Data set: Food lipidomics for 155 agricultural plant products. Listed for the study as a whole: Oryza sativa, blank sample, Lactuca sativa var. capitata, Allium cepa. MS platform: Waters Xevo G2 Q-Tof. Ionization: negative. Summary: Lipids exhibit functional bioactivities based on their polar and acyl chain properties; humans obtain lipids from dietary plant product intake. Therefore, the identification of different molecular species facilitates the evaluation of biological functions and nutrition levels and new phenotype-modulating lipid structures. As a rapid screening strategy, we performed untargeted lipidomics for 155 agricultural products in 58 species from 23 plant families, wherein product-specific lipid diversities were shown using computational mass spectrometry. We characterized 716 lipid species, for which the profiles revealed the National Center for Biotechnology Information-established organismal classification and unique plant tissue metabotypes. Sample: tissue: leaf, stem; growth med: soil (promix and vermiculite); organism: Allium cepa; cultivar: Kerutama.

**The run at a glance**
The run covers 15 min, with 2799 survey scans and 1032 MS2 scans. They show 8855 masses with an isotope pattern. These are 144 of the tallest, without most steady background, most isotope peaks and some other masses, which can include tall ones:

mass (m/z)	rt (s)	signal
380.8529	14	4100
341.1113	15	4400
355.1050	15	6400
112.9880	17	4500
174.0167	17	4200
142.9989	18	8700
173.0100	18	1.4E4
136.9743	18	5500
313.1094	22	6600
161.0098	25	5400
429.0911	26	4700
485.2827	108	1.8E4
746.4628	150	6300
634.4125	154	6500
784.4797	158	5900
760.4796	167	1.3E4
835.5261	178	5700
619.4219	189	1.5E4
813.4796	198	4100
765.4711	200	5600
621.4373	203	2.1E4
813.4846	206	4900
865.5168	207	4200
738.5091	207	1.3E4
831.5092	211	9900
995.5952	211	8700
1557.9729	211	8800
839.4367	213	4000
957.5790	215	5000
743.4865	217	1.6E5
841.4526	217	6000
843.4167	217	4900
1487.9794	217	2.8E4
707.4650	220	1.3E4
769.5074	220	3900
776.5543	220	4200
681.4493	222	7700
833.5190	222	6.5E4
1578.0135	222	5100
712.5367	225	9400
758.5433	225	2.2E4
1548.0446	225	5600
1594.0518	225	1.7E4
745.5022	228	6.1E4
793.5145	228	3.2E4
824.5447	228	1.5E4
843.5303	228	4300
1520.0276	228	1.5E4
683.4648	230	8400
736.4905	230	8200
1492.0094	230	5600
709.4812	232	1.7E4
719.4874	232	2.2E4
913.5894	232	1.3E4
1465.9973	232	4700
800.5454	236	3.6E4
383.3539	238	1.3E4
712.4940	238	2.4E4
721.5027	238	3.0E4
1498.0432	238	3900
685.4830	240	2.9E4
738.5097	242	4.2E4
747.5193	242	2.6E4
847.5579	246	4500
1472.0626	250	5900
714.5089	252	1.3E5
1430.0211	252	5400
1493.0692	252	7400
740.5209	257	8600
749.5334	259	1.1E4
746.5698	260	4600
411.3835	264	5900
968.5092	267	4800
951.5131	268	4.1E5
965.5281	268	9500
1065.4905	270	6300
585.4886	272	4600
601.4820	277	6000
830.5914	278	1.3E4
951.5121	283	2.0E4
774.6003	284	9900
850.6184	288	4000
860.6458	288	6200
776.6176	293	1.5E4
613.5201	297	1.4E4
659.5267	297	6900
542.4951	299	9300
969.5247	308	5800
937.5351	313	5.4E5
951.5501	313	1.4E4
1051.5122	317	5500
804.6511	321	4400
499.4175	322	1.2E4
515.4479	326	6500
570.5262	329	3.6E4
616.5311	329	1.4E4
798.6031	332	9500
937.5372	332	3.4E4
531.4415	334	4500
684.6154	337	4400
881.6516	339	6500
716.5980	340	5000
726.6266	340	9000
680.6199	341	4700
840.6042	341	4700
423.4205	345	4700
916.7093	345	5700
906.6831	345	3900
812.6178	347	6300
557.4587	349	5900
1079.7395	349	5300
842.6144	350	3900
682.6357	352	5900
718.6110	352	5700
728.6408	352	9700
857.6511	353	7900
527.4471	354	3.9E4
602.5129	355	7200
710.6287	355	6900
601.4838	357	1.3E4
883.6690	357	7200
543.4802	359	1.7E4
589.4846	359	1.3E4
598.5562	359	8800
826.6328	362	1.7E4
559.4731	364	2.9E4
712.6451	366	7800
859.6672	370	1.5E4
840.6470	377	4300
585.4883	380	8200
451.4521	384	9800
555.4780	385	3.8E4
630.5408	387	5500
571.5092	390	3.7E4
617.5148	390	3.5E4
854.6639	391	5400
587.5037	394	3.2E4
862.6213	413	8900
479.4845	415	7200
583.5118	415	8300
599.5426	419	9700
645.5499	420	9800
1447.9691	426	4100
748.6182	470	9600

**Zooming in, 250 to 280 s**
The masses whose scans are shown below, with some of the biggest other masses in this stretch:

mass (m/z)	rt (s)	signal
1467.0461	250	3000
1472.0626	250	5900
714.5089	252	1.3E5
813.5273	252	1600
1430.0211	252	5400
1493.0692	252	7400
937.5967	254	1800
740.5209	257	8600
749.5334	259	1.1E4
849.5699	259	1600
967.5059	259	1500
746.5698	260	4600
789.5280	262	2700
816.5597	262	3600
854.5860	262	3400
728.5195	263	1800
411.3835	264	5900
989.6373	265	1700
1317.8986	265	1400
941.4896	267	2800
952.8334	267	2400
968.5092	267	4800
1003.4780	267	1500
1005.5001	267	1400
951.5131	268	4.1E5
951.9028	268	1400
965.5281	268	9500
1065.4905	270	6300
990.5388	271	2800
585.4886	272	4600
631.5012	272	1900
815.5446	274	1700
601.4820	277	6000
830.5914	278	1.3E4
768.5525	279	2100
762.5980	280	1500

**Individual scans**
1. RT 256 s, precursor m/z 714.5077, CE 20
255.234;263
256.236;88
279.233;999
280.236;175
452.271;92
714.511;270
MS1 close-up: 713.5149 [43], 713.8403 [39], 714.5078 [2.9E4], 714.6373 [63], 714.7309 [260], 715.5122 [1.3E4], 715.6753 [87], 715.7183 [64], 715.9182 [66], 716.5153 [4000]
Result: [M-H]- of PE 16:0_18:2, C39H74NO8P (rule-based lipid annotation). Double-bond positions are not determined.
Fragment ions: 255.234 C16H31O2-; 279.233 C18H31O2-; 714.511 precursor

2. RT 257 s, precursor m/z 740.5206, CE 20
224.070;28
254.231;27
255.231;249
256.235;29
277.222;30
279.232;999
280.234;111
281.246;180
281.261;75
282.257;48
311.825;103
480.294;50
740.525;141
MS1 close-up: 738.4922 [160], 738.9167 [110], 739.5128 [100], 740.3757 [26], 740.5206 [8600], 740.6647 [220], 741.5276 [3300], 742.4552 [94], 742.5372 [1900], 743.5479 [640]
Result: Lipid: PE 18:1_18:2 (C41H76NO8P, [M-H]-). Double-bond positions are not determined.
Fragment ions: 255.231 C16H31O2-; 279.232 C18H31O2-; 740.525 precursor

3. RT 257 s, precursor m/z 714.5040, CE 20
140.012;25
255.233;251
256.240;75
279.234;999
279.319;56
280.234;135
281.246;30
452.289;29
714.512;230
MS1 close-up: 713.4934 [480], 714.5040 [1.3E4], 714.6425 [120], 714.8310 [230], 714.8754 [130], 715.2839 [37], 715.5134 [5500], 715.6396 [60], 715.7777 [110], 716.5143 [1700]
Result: Ion formula C39H73NO8P-; adduct and structure open.
Fragment ions: 255.233 C16H31O2-; 279.234 C18H31O2-; 714.512 precursor

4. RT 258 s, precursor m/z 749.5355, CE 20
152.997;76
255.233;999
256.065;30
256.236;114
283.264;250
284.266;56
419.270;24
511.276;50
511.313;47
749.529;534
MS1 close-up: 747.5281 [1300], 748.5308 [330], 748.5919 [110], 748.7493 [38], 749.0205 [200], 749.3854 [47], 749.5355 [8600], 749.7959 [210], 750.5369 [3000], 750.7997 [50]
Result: Lipid: PG 16:0_18:0 (C40H79O10P, [M-H]-). The spectrum gives chain length, not branching or attachment site.
Fragment ions: 255.233 C16H31O2-; 283.264 C18H35O2-; 749.529 precursor

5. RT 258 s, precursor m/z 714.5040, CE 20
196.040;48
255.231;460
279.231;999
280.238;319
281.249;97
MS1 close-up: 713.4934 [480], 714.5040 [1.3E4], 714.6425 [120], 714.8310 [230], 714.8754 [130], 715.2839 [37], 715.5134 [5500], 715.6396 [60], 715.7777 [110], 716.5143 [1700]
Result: Ion C39H73NO8P-, likely [M-H]- of C39H74NO8P; structure open.
Fragment ions: 255.231 C16H31O2-; 279.231 C18H31O2-; 281.249 C18H33O2-

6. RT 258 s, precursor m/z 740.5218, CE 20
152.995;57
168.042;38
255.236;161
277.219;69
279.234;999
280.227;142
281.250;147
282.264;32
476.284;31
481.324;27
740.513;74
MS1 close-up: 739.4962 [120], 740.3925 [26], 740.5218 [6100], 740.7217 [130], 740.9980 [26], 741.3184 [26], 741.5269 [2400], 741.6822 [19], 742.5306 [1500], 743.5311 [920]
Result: phosphatidylethanolamine; PE 18:1_18:2; C41H76NO8P; [M-H]-.
Fragment ions: 152.995 C3H6O5P-; 277.219 C18H29O2-; 279.234 C18H31O2-; 280.227 C17H30NO2-; 281.250 C18H33O2-

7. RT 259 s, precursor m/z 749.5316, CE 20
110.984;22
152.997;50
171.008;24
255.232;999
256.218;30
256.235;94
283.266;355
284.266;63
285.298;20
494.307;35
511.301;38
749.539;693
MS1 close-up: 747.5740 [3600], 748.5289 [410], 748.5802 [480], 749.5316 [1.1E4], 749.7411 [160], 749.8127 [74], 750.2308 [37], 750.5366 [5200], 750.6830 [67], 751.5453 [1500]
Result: Lipid PG 16:0_18:0 (C40H79O10P, [M-H]-), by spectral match.
Fragment ions: 255.232 C16H31O2-; 749.539 precursor

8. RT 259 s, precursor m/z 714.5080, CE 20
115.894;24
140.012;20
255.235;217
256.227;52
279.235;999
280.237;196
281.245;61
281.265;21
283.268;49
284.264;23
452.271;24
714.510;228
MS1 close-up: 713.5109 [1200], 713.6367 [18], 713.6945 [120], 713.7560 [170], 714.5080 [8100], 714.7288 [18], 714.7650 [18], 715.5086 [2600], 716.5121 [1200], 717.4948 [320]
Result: Level 3: PE 16:0_18:2 | C39H74NO8P | [M-H]-. Chain lengths come from the fragments; sn-positions and double-bond positions are open.
Fragment ions: 256.227 C15H30NO2-; 279.235 C18H31O2-; 714.510 precursor

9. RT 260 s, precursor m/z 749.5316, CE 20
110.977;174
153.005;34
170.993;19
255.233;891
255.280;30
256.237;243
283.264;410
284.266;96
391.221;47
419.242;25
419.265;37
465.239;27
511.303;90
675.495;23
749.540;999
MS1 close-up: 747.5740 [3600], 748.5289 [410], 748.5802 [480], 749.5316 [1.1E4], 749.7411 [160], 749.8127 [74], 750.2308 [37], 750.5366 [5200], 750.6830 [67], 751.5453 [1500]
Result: PG 16:0_18:0, C40H79O10P, [M-H]- (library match). Branching and the place of the chain on the backbone are not determined.
Fragment ions: 255.233 C16H31O2-; 283.264 C18H35O2-; 419.242 C17H40O9P-; 749.540 precursor

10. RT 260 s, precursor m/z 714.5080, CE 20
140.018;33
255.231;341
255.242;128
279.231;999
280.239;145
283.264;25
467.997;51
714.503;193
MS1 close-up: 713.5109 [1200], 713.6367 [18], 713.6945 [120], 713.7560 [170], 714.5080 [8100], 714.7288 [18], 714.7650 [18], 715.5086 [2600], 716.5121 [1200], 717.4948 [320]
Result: Ion C39H73NO8P-, likely [M-H]- of C39H74NO8P; structure open.
Fragment ions: 255.231 C16H31O2-; 279.231 C18H31O2-; 714.503 precursor

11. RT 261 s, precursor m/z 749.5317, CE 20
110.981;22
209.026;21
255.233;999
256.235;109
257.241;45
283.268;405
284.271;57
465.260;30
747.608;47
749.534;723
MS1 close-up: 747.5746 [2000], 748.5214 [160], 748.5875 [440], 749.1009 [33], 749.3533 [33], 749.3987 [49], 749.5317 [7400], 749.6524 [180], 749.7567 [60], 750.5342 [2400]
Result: Ion C40H78O10P-, likely [M-H]- of C40H79O10P; structure open.
Fragment ions: 255.233 C16H31O2-; 749.534 precursor

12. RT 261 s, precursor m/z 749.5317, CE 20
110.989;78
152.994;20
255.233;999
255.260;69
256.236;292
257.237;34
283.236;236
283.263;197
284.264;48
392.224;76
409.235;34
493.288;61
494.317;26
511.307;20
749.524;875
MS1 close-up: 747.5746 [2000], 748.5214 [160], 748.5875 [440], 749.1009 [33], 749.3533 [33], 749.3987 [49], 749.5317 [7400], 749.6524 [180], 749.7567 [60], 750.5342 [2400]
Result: Lipid: PG 16:0_18:0 (C40H79O10P, [M-H]-). Branching and the place of the chain on the backbone are not determined.
Fragment ions: 255.233 C16H31O2-; 283.263 C18H35O2-; 749.524 precursor

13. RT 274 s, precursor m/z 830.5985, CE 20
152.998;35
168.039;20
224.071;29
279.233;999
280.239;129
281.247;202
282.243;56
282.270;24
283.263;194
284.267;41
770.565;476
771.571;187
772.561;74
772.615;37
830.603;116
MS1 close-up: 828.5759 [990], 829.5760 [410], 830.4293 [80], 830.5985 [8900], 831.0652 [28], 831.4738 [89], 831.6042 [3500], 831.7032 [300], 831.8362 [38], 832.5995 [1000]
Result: Ion C45H85NO10P-, likely [M+HCOO]- of C44H84NO8P; structure open.
Fragment ions: 279.233 C18H31O2-; 281.247 C18H33O2-; 282.243 C17H32NO2-; 283.263 C18H35O2-; 770.565 C43H81NO8P-

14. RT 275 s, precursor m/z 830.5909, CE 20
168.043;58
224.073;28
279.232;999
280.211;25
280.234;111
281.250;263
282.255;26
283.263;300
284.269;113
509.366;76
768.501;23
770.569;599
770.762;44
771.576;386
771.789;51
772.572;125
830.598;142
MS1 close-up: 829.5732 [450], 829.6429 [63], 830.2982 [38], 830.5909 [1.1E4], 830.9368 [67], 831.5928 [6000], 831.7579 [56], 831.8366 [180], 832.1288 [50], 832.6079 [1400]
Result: [M+HCOO]- of PC 36:2, C44H84NO8P (rule-based lipid annotation).
Fragment ions: 168.043 C4H11NO4P-; 279.232 C18H31O2-; 281.250 C18H33O2-; 283.263 C18H35O2-; 770.569 C43H81NO8P-; 771.576 C43H82NO8P-•; 830.598 precursor

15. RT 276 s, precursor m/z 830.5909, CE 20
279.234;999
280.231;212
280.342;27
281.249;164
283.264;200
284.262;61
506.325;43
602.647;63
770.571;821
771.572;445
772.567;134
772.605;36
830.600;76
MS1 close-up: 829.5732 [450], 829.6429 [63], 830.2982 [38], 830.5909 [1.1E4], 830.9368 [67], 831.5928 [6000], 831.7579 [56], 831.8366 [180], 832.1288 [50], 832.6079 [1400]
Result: [M+HCOO]- of PC 36:2, C44H84NO8P (rule-based lipid annotation).
Fragment ions: 279.234 C18H31O2-; 281.249 C18H33O2-; 283.264 C18H35O2-; 506.325 C25H49NO7P-; 770.571 C43H81NO8P-; 771.572 C43H82NO8P-•; 830.600 precursor

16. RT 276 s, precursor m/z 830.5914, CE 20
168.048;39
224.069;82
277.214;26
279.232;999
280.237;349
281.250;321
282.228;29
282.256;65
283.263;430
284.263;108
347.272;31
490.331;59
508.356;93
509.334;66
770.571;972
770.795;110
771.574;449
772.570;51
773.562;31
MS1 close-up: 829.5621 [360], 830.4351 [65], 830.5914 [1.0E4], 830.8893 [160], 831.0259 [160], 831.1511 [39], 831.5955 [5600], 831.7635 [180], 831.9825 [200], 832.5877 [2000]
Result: Fragments are those of a phosphatidylcholine. Mass fits PC 36:2, C44H84NO8P, as [M+HCOO]-.
Fragment ions: 224.069 C7H15NO5P-; 279.232 C18H31O2-; 281.250 C18H33O2-; 283.263 C18H35O2-; 490.331 C25H49NO6P-; 508.356 C29H51NO4P-; 770.571 C43H81NO8P-

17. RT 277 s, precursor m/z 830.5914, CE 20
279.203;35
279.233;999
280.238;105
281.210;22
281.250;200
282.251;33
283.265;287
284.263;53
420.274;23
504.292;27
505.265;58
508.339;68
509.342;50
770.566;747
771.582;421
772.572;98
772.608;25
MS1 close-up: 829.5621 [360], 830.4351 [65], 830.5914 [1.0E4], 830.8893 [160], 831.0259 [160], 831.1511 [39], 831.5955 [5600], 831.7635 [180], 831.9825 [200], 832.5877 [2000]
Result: Lipid: PC 36:2 (C44H84NO8P, [M+HCOO]-). Only the total of carbons and double bonds is known.
Fragment ions: 279.233 C18H31O2-; 283.265 C18H35O2-; 508.339 C25H51NO7P-; 509.342 C29H50O5P-; 770.566 C43H81NO8P-

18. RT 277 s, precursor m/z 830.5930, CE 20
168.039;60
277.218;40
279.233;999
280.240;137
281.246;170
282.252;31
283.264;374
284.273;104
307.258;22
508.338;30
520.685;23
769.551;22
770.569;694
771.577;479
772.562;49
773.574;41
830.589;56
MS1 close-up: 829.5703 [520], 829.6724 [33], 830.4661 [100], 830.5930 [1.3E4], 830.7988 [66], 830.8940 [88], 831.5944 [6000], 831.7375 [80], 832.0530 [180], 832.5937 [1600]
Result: phosphatidylcholine; PC 36:2; C44H84NO8P; [M+HCOO]-. Sum composition; the individual chains are not resolved.
Fragment ions: 279.233 C18H31O2-; 283.264 C18H35O2-; 770.569 C43H81NO8P-; 771.577 C43H82NO8P-•; 773.574 C43H82O9P-; 830.589 precursor

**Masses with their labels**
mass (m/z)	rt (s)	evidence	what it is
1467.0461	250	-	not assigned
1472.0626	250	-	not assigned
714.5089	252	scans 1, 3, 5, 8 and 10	PE 16:0_18:2, C39H74NO8P [M-H]-
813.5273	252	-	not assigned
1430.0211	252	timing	probably [2M-H]- of the molecule that gives 714.5089 (PE 16:0_18:2)
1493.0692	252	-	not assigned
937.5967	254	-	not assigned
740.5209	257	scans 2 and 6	PE 18:1_18:2, C41H76NO8P [M-H]-
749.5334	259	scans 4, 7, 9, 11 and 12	PG 16:0_18:0 or its isomer BMP, C40H79O10P [M-H]-
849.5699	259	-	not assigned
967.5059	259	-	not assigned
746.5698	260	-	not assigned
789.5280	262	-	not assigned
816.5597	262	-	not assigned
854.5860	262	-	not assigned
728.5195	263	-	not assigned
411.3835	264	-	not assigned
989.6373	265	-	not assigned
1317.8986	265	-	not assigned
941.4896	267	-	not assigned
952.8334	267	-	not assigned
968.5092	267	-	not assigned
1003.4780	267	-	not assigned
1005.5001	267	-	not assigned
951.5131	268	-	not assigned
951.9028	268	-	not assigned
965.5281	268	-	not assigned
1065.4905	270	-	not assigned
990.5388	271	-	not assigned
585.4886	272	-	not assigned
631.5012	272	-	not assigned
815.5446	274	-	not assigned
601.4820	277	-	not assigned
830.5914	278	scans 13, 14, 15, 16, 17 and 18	PC 36:2, C44H84NO8P [M+HCOO]-
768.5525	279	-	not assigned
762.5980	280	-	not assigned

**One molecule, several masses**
- At 252 s, 2 masses probably come from one molecule, PE 16:0_18:2 (C39H74NO8P): 714.5089 [M-H]- and 1430.0211 [2M-H]-.